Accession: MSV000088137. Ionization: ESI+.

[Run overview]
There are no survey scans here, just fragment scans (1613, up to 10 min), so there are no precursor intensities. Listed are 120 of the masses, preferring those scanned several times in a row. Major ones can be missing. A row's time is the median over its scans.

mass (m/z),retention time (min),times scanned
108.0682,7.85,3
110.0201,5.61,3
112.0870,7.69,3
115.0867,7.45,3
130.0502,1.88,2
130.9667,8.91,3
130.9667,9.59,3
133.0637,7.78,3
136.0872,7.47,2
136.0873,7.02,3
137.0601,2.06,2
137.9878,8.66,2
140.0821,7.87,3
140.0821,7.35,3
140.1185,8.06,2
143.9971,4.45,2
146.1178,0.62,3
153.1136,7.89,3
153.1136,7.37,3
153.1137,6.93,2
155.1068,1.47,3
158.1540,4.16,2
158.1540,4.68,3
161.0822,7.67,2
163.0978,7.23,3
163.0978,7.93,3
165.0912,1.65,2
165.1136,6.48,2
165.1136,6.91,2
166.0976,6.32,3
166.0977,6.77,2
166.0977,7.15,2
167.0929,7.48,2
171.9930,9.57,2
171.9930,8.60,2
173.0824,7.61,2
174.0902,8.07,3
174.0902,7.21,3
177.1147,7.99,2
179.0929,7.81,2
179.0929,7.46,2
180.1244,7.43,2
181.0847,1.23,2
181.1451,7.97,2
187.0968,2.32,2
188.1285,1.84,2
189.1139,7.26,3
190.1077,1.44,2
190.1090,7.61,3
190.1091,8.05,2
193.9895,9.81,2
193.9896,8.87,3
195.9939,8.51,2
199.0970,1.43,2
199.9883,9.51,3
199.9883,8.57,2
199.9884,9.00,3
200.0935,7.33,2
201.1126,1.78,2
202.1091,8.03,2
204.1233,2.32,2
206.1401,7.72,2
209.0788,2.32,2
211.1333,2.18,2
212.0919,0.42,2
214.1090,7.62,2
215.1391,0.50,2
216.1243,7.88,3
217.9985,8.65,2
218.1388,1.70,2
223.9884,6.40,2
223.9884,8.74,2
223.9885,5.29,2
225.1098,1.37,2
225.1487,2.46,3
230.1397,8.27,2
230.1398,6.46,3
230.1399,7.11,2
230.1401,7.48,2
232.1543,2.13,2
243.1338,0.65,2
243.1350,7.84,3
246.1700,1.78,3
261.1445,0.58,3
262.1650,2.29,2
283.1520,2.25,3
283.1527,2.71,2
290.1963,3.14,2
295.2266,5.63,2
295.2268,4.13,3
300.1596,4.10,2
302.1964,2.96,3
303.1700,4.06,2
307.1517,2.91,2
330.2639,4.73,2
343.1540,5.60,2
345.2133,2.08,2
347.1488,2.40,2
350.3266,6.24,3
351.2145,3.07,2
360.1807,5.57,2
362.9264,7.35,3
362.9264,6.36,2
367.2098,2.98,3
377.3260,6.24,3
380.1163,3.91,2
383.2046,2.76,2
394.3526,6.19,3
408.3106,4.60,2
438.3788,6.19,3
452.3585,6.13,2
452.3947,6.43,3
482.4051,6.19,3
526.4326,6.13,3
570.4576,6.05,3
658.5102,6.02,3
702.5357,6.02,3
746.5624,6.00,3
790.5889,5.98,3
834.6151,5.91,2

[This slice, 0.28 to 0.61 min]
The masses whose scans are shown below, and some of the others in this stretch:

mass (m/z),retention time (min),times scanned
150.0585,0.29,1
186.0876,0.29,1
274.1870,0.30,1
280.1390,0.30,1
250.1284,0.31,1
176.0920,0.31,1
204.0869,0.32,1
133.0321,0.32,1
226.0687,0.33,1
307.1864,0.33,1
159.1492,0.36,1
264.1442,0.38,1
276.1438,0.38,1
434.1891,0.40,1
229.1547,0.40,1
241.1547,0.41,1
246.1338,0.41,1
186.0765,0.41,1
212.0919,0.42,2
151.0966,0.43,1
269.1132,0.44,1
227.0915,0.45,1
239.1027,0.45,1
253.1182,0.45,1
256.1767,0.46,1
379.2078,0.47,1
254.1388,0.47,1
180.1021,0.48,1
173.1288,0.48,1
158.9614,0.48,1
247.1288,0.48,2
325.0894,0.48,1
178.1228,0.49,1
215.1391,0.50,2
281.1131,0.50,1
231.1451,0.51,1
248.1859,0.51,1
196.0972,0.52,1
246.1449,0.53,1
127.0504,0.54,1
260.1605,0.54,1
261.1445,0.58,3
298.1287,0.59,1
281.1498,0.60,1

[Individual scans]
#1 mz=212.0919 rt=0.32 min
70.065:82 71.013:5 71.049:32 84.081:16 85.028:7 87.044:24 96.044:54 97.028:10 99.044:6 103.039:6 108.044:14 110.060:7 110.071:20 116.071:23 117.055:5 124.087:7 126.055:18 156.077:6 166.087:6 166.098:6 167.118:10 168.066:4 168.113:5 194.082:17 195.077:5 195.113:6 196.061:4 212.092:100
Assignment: Ion formula C10H14NO4+; adduct and structure open.
Peak assignments: 70.065 C4H8N+; 71.013 C3H3O2+; 71.049 C4H7O+; 84.081 C5H10N+; 85.028 C4H5O2+; 87.044 C4H7O2+; 96.044 C5H6NO+; 97.028 C5H5O2+; 99.044 C5H7O2+; 103.039 C4H7O3+; 108.044 C6H6NO+; 110.060 C6H8NO+; 116.071 C5H10NO2+; 117.055 C5H9O3+; 126.055 C6H8NO2+; 166.087 C9H12NO2+; 168.066 C8H10NO3+; 194.082 C10H12NO3+; 196.061 C9H10NO4+; 212.092 precursor

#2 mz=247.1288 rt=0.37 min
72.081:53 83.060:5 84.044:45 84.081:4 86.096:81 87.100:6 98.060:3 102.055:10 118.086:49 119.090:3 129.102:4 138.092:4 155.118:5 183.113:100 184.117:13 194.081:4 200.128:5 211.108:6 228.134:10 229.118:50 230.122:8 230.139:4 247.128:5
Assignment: Ion C10H19N2O5+, likely [M+H]+ of C10H18N2O5; structure open. Likely class: Carboxylic acids and derivatives.
Candidates for C10H18N2O5 [M+H]+, with the chance of each: H-glu-val-oh, CC(C)C(NC(=O)C(N)CCC(=O)O)C(=O)O: 49%; gamma-glutamylvaline, CC(C)C(NC(=O)CCC(N)C(=O)O)C(=O)O: 9%; not listed: 42%
Peak assignments: 72.081 C4H10N+; 83.060 C4H7N2+; 84.044 C4H6NO+; 86.096 C5H12N+; 102.055 C4H8NO2+; 118.086 C5H12NO2+; 129.102 C6H13N2O+; 138.092 C8H12NO+; 155.118 C8H15N2O+; 183.113 C9H15N2O2+; 211.108 C10H15N2O3+; 229.118 C10H17N2O4+; 247.128 precursor

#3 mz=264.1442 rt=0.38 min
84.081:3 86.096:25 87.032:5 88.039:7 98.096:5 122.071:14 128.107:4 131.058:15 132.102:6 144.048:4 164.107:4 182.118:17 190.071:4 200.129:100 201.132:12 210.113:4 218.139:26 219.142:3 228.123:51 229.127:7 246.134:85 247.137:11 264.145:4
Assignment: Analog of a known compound (CC(C)CC(NC(C=O)C(O)C(O)C(O)CO)C(=O)O); mass difference -30.0106, -CH2O. That gives C11H21NO6 ([M+H]+). The scaffold is a hypothesis.
Peak assignments: 86.096 C5H12N+; 88.039 C3H6NO2+; 98.096 C6H12N+; 128.107 C7H14NO+; 132.102 C6H14NO2+; 164.107 C10H14NO+; 182.118 C10H16NO2+; 190.071 C7H12NO5+; 200.129 C10H18NO3+; 210.113 C11H16NO3+; 218.139 C10H20NO4+; 228.123 C11H18NO4+; 246.134 C11H20NO5+; 264.145 precursor

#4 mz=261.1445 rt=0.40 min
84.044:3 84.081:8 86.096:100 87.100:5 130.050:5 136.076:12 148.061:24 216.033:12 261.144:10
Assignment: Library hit: Leu-Glu; C11H20N2O5; [M+H]+; C(CCC(=O)O)(NC(=O)C(N)CC(C)C)C(=O)O. Regioisomers cannot be ruled out by MS2.
Peak assignments: 84.044 C4H6NO+; 84.081 C5H10N+; 86.096 C5H12N+; 130.050 C5H8NO3+; 136.076 C8H10NO+; 148.061 C5H10NO4+; 261.144 precursor

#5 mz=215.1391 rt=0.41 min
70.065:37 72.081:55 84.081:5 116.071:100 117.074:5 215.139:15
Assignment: Putatively Valylproline (C10H18N2O3, [M+H]+): CC(C)C(N)C(=O)N1CCCC1C(=O)O.
Peak assignments: 70.065 C4H8N+ pyrrolinium (proline/pyrrolidine immonium); 72.081 C4H10N+ valine immonium; 84.081 C5H10N+; 116.071 C5H10NO2+; 215.139 precursor

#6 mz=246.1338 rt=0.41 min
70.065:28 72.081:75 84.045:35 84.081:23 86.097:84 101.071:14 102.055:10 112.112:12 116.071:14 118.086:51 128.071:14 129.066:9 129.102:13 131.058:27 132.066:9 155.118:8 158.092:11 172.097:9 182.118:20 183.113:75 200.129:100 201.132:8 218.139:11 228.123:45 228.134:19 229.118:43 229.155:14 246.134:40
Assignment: Comes out with scan 3, and together they fit one molecule, C11H21NO6, as [M+H]+ there and [M+H-H2O]+ here. So this ion is probably C11H20NO5+.
Peak assignments: 70.065 C4H8N+; 72.081 C4H10N+; 84.045 C4H6NO+; 84.081 C5H10N+; 86.097 C5H12N+; 102.055 C4H8NO2+; 112.112 C7H14N+; 116.071 C5H10NO2+; 118.086 C5H12NO2+; 128.071 C6H10NO2+; 132.066 C5H10NO3+; 172.097 C8H14NO3+; 182.118 C10H16NO2+; 200.129 C10H18NO3+; 218.139 C10H20NO4+; 228.123 C11H18NO4+; 246.134 precursor

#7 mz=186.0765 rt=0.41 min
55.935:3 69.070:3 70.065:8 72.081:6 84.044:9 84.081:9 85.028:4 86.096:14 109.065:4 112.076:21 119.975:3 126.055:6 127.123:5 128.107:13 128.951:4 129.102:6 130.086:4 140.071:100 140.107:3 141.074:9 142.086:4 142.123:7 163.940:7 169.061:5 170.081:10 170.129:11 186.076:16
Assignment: Ion formula C8H12NO4+; adduct and structure open.
Candidates for C8H11NO4 [M+H]+, with the chance of each: 1-(2-oxopropanoyl)pyrrolidine-2-carboxylic acid, CC(=O)C(=O)N1CCCC1C(=O)O: 23%; not listed: 77%
Peak assignments: 70.065 C4H8N+; 72.081 C4H10N+; 84.044 C4H6NO+; 84.081 C5H10N+; 86.096 C5H12N+; 112.076 C6H10NO+; 126.055 C6H8NO2+; 130.086 C6H12NO2+; 140.071 C7H10NO2+; 186.076 precursor

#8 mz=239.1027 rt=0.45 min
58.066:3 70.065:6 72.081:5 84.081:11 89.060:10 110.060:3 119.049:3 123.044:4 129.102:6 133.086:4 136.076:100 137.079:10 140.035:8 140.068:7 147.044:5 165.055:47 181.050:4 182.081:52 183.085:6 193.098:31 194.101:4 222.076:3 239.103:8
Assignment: Level 2: Gly-Tyr | C11H14N2O4 | [M+H]+ | NCC(=O)NC(Cc1ccc(O)cc1)C(=O)O.
Peak assignments: 70.065 C4H8N+; 72.081 C4H10N+; 84.081 C5H10N+; 119.049 C8H7O+; 123.044 C7H7O2+; 136.076 C8H10NO+ tyrosine immonium; 140.035 C6H6NO3+; 147.044 C9H7O2+; 165.055 C9H9O3+; 182.081 C9H12NO3+; 193.098 C10H13N2O2+; 222.076 C11H12NO4+; 239.103 precursor

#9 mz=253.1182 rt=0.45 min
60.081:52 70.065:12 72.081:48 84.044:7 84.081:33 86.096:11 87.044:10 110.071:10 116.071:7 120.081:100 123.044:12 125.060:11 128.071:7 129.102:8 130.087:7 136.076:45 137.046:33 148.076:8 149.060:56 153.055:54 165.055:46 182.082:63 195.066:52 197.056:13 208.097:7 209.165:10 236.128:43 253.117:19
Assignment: Ion C12H17N2O4+, likely [M+H]+ of C12H16N2O4; structure open.
Candidates for C12H16N2O4 [M+H]+, with the chance of each: CC(N)C(=O)NC(Cc1ccc(O)cc1)C(=O)O: 14%; not listed: 86%
Peak assignments: 60.081 C3H10N+; 70.065 C4H8N+; 72.081 C4H10N+; 84.044 C4H6NO+; 84.081 C5H10N+; 86.096 C5H12N+; 87.044 C4H7O2+; 116.071 C5H10NO2+; 120.081 C8H10N+; 123.044 C7H7O2+; 125.060 C7H9O2+; 128.071 C6H10NO2+; 129.102 C6H13N2O+; 130.087 C6H12NO2+; 136.076 C8H10NO+; 148.076 C9H10NO+; 149.060 C9H9O2+; 153.055 C8H9O3+; 165.055 C9H9O3+; 182.082 C9H12NO3+; 195.066 C10H11O4+; 197.056 C8H9N2O4+; 208.097 C11H14NO3+; 253.117 precursor

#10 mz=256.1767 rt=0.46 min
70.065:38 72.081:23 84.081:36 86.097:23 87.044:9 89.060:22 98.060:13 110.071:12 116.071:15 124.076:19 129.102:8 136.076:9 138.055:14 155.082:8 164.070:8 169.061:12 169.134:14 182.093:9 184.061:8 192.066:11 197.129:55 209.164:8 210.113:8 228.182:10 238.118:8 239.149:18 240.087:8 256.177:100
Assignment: Best ion formula, uncertain: C11H22N5O2+.
Peak assignments: 70.065 C4H8N+; 72.081 C4H10N+; 84.081 C5H10N+; 86.097 C5H12N+; 87.044 C4H7O2+; 98.060 C5H8NO+; 110.071 C5H8N3+; 116.071 C5H10NO2+; 124.076 C7H10NO+; 129.102 C6H13N2O+; 136.076 C8H10NO+; 138.055 C7H8NO2+; 155.082 C7H11N2O2+; 169.134 C9H17N2O+; 182.093 C8H12N3O2+; 197.129 C10H17N2O2+; 209.164 C10H19N5+•; 228.182 C10H22N5O+; 256.177 precursor

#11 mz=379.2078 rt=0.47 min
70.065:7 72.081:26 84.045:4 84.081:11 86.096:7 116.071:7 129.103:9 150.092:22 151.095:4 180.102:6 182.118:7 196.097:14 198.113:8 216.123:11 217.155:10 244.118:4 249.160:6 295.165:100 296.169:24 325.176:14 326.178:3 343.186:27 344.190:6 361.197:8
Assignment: Ion C16H31N2O8+, likely [M+H]+ of C16H30N2O8; structure open.
Candidates for C16H30N2O8 [M+H]+, with the chance of each: CC(C)C(NC(=O)C(NCC(=O)C(O)C(O)C(O)CO)C(C)C)C(=O)O (in silico): 12%; CC(C)C(NC(=O)C(NCC1(O)OC(CO)C(O)C1O)C(C)C)C(=O)O (in silico): 4%; not listed: 84%
Peak assignments: 70.065 C4H8N+; 72.081 C4H10N+; 84.081 C5H10N+; 86.096 C5H12N+; 116.071 C5H10NO2+; 129.103 C6H13N2O+; 150.092 C9H12NO+; 180.102 C10H14NO2+; 182.118 C10H16NO2+; 196.097 C10H14NO3+; 198.113 C10H16NO3+; 216.123 C10H18NO4+; 217.155 C10H21N2O3+; 244.118 C11H18NO5+; 249.160 C14H21N2O2+; 295.165 C15H23N2O4+; 325.176 C16H25N2O5+; 343.186 C16H27N2O6+; 361.197 C16H29N2O7+

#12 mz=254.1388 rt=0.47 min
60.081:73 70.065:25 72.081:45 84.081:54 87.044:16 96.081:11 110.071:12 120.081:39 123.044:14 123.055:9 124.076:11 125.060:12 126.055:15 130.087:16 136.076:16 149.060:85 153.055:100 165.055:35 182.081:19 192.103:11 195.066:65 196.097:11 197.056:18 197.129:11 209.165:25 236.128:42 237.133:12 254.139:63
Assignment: Ion formula C13H20NO4+; adduct and structure open.
Peak assignments: 60.081 C3H10N+; 70.065 C4H8N+; 72.081 C4H10N+; 84.081 C5H10N+; 87.044 C4H7O2+; 96.081 C6H10N+; 120.081 C8H10N+; 123.044 C7H7O2+; 124.076 C7H10NO+; 125.060 C7H9O2+; 126.055 C6H8NO2+; 130.087 C6H12NO2+; 136.076 C8H10NO+; 149.060 C9H9O2+; 153.055 C8H9O3+; 165.055 C9H9O3+; 182.081 C9H12NO3+; 192.103 C11H14NO2+; 195.066 C10H11O4+; 196.097 C10H14NO3+; 236.128 C13H18NO3+; 254.139 precursor

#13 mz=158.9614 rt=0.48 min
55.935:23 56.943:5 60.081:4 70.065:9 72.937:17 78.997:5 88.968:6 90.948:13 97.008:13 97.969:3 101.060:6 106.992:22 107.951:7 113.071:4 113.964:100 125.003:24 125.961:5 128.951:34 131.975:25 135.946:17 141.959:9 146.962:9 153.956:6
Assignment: Likely salt cluster ion.

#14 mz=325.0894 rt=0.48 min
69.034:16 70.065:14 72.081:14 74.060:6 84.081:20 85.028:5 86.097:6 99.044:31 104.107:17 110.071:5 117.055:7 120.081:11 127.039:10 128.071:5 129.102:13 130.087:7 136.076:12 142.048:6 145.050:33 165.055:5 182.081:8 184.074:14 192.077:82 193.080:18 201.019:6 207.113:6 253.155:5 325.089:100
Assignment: Small ions: 145.050 C6H9O4+, 136.076 C8H10NO+, 130.087 C6H12NO2+, 129.102 C6H13N2O+, 128.071 C6H10NO2+, 127.039 C6H7O3+, 120.081 C8H10N+, 117.055 C5H9O3+, 110.071 C5H8N3+, 104.107 C5H14NO+, 99.044 C5H7O2+, 86.097 C5H12N+, 85.028 C4H5O2+, 84.081 C5H10N+, 74.060 C3H8NO+, 72.081 C4H10N+, 70.065 C4H8N+, 69.034 C4H5O+. Often a marker: 104.107 (choline), 84.081 (lysine or pipecolate immonium), 70.065 (proline immonium); isomers are possible. Formula: undetermined. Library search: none.

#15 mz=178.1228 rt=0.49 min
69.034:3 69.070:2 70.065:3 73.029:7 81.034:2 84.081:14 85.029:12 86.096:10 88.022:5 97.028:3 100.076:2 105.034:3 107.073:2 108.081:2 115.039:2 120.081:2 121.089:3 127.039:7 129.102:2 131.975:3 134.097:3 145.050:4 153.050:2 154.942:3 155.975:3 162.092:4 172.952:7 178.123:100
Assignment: Mass differences fit C6H6 to 100.076. Small ions: 134.097 C9H12N+, 120.081 C8H10N+, 108.081 C7H10N+, 100.076 C5H10NO+, 86.096 C5H12N+, 84.081 C5H10N+, 81.034 C5H5O+, 70.065 C4H8N+, 69.070 C5H9+, 69.034 C4H5O+. Often a marker: 120.081 (phenylalanine immonium), 86.096 (leucine or isoleucine immonium), 84.081 (lysine or pipecolate immonium); isomers are possible. Formula: undetermined. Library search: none.

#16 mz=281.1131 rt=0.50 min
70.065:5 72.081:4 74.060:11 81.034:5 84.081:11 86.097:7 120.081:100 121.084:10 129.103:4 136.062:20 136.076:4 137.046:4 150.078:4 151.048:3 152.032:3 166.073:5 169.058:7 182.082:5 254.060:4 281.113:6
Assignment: [M+H]+ of C13H16N2O5; a weak lead is H-phe-asp-oh, NC(Cc1ccccc1)C(=O)NC(CC(=O)O)C(=O)O or something close to it.
Peak assignments: 70.065 C4H8N+; 72.081 C4H10N+; 74.060 C3H8NO+; 81.034 C5H5O+; 84.081 C5H10N+; 86.097 C5H12N+; 120.081 C8H10N+; 182.082 C9H12NO3+; 281.113 precursor

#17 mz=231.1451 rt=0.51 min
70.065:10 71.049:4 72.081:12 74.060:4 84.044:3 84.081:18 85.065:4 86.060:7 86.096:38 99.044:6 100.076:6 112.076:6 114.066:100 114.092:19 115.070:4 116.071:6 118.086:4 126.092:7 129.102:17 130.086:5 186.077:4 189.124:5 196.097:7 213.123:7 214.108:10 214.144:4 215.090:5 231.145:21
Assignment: Ion C9H19N4O3+, likely [M+H]+ of C9H18N4O3; structure open.
Candidates for C9H18N4O3 [M+H]+, with the chance of each: CC(C)C(NC(=O)CN(C)C(=N)N)C(=O)O: 19%; CC(NC(=N)N)C(=O)NC(C(=O)O)C(C)C (in silico): 5%; not listed: 76%
Peak assignments: 70.065 C4H8N+; 72.081 C4H10N+; 74.060 C3H8NO+; 84.081 C5H10N+; 86.060 C4H8NO+; 86.096 C5H12N+; 99.044 C5H7O2+; 100.076 C5H10NO+; 112.076 C6H10NO+; 114.066 C4H8N3O+; 114.092 C6H12NO+; 118.086 C5H12NO2+; 126.092 C7H12NO+; 129.102 C6H13N2O+; 130.086 C6H12NO2+; 189.124 C8H17N2O3+; 231.145 precursor

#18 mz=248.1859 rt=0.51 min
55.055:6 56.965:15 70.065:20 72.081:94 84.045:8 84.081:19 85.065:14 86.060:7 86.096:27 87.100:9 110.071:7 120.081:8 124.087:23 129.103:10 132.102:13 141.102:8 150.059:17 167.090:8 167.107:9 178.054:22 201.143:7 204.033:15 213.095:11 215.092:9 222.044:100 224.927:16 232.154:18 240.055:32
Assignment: Best ion formula, uncertain: C12H26NO4+.

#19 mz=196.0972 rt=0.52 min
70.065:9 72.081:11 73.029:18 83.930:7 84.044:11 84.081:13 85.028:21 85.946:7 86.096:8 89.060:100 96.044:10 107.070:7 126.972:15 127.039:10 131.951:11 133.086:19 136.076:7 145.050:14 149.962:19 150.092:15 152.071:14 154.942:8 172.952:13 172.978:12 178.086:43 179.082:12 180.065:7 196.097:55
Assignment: Mass differences fit H2O to 178.086, CH2O2 to 150.092. Ranked ion formulas (unconfirmed): C10H14NO3+ 0.83. If right, neutral C10H13NO3, [M+H]+. If C10H14NO3+: fragment formulas: 180.065 C9H10NO3+, 178.086 C10H12NO2+, 152.071 C8H10NO2+, 150.092 C9H12NO+, 136.076 C8H10NO+, 127.039 C6H7O3+, 107.070 C4H11O3+, 96.044 C5H6NO+, 89.060 C4H9O2+, 85.028 C4H5O2+, 84.081 C5H10N+, 84.044 C4H6NO+, 73.029 C3H5O2+, 72.081 C4H10N+, 70.065 C4H8N+. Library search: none.

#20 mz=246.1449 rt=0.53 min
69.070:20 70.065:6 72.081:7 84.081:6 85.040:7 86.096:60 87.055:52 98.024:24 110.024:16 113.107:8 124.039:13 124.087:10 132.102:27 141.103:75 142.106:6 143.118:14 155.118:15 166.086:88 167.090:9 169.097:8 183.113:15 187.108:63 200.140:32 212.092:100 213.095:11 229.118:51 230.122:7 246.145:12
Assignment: Ion C10H20N3O4+, likely [M+H]+ of C10H19N3O4; structure open. Likely class: Carboxylic acids and derivatives.
Candidates for C10H19N3O4 [M+H]+, with the chance of each: Asparaginyl-Isoleucine, CCC(C)C(NC(=O)C(N)CC(N)=O)C(=O)O: 18%; Asn-Leu, CC(C)CC(NC(=O)C(N)CC(N)=O)C(=O)O: 4%; not listed: 78%
Peak assignments: 69.070 C5H9+; 70.065 C4H8N+; 72.081 C4H10N+; 84.081 C5H10N+; 85.040 C3H5N2O+; 86.096 C5H12N+; 87.055 C3H7N2O+; 98.024 C4H4NO2+; 110.024 C5H4NO2+; 113.107 C6H13N2+; 124.039 C6H6NO2+; 124.087 C6H10N3+; 132.102 C6H14NO2+; 141.103 C7H13N2O+; 143.118 C7H15N2O+; 155.118 C8H15N2O+; 166.086 C9H12NO2+; 169.097 C8H13N2O2+; 183.113 C9H15N2O2+; 187.108 C8H15N2O3+; 200.140 C9H18N3O2+; 229.118 C10H17N2O4+; 246.145 precursor

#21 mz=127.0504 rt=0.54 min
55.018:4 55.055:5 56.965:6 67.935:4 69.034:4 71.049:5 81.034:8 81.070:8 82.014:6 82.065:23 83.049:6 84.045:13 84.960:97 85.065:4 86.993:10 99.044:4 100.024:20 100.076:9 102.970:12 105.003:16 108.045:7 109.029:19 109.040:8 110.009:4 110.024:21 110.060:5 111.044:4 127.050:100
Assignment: Ion C5H7N2O2+, likely [M+H]+ of C5H6N2O2; structure open.

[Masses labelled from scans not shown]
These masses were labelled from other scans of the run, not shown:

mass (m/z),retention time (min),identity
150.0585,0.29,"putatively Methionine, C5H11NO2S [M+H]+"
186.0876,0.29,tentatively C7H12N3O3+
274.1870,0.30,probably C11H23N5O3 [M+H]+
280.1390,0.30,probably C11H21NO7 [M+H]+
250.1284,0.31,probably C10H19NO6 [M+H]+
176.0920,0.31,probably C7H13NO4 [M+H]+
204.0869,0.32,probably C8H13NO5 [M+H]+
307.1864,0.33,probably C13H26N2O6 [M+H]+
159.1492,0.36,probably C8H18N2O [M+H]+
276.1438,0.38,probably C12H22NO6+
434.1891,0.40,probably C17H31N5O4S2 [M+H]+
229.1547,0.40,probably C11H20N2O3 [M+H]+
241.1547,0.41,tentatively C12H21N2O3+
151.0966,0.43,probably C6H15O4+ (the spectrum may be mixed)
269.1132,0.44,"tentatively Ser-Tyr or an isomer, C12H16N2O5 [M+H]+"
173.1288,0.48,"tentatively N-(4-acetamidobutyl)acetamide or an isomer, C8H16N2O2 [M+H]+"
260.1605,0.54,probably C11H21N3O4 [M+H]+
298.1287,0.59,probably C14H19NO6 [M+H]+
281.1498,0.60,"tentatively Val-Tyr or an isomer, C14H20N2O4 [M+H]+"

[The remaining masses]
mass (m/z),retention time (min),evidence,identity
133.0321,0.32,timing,probably [M+H-NH3]+ of the molecule that gives 150.0585 (putatively Methionine)
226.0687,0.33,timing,probably [M+Na]+ of the molecule that gives 204.0869 (C8H13NO5)
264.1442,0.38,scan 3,probably C11H21NO6 [M+H]+
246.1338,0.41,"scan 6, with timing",probably [M+H-H2O]+ of the molecule that gives 264.1442 (C11H21NO6)
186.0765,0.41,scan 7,C8H12NO4+
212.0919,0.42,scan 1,C10H14NO4+
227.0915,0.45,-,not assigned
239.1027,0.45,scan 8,"putatively Gly-Tyr, C11H14N2O4 [M+H]+"
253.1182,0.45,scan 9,probably C12H16N2O4 [M+H]+
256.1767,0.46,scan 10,tentatively C11H22N5O2+
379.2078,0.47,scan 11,probably C16H30N2O8 [M+H]+
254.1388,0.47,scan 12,C13H20NO4+
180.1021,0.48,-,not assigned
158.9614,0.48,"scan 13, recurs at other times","probably a salt cluster ion (perhaps background, or a peak's tail)"
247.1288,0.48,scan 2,probably C10H18N2O5 [M+H]+
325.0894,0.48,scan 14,not assigned
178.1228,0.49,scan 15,not assigned
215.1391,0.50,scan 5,"putatively Valylproline, C10H18N2O3 [M+H]+"
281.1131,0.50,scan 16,"tentatively H-phe-asp-oh or an isomer, C13H16N2O5 [M+H]+"
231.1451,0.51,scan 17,probably C9H18N4O3 [M+H]+
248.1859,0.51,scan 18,tentatively C12H26NO4+
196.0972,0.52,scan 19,not assigned
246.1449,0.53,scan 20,probably C10H19N3O4 [M+H]+
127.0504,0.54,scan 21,probably C5H6N2O2 [M+H]+
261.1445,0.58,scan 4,"putatively Leu-Glu or an isomer, C11H20N2O5 [M+H]+"

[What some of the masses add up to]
- At 0.29 min, 2 masses probably come from one molecule, putatively Methionine (C5H11NO2S): 150.0585 [M+H]+ and 133.0321 [M+H-NH3]+.
- At 0.32 min, 2 masses probably come from one molecule, C8H13NO5: 204.0869 [M+H]+ and 226.0687 [M+Na]+.
- At 0.38 min, 2 masses probably come from one molecule, C11H21NO6: 264.1442 [M+H]+ and 246.1338 [M+H-H2O]+.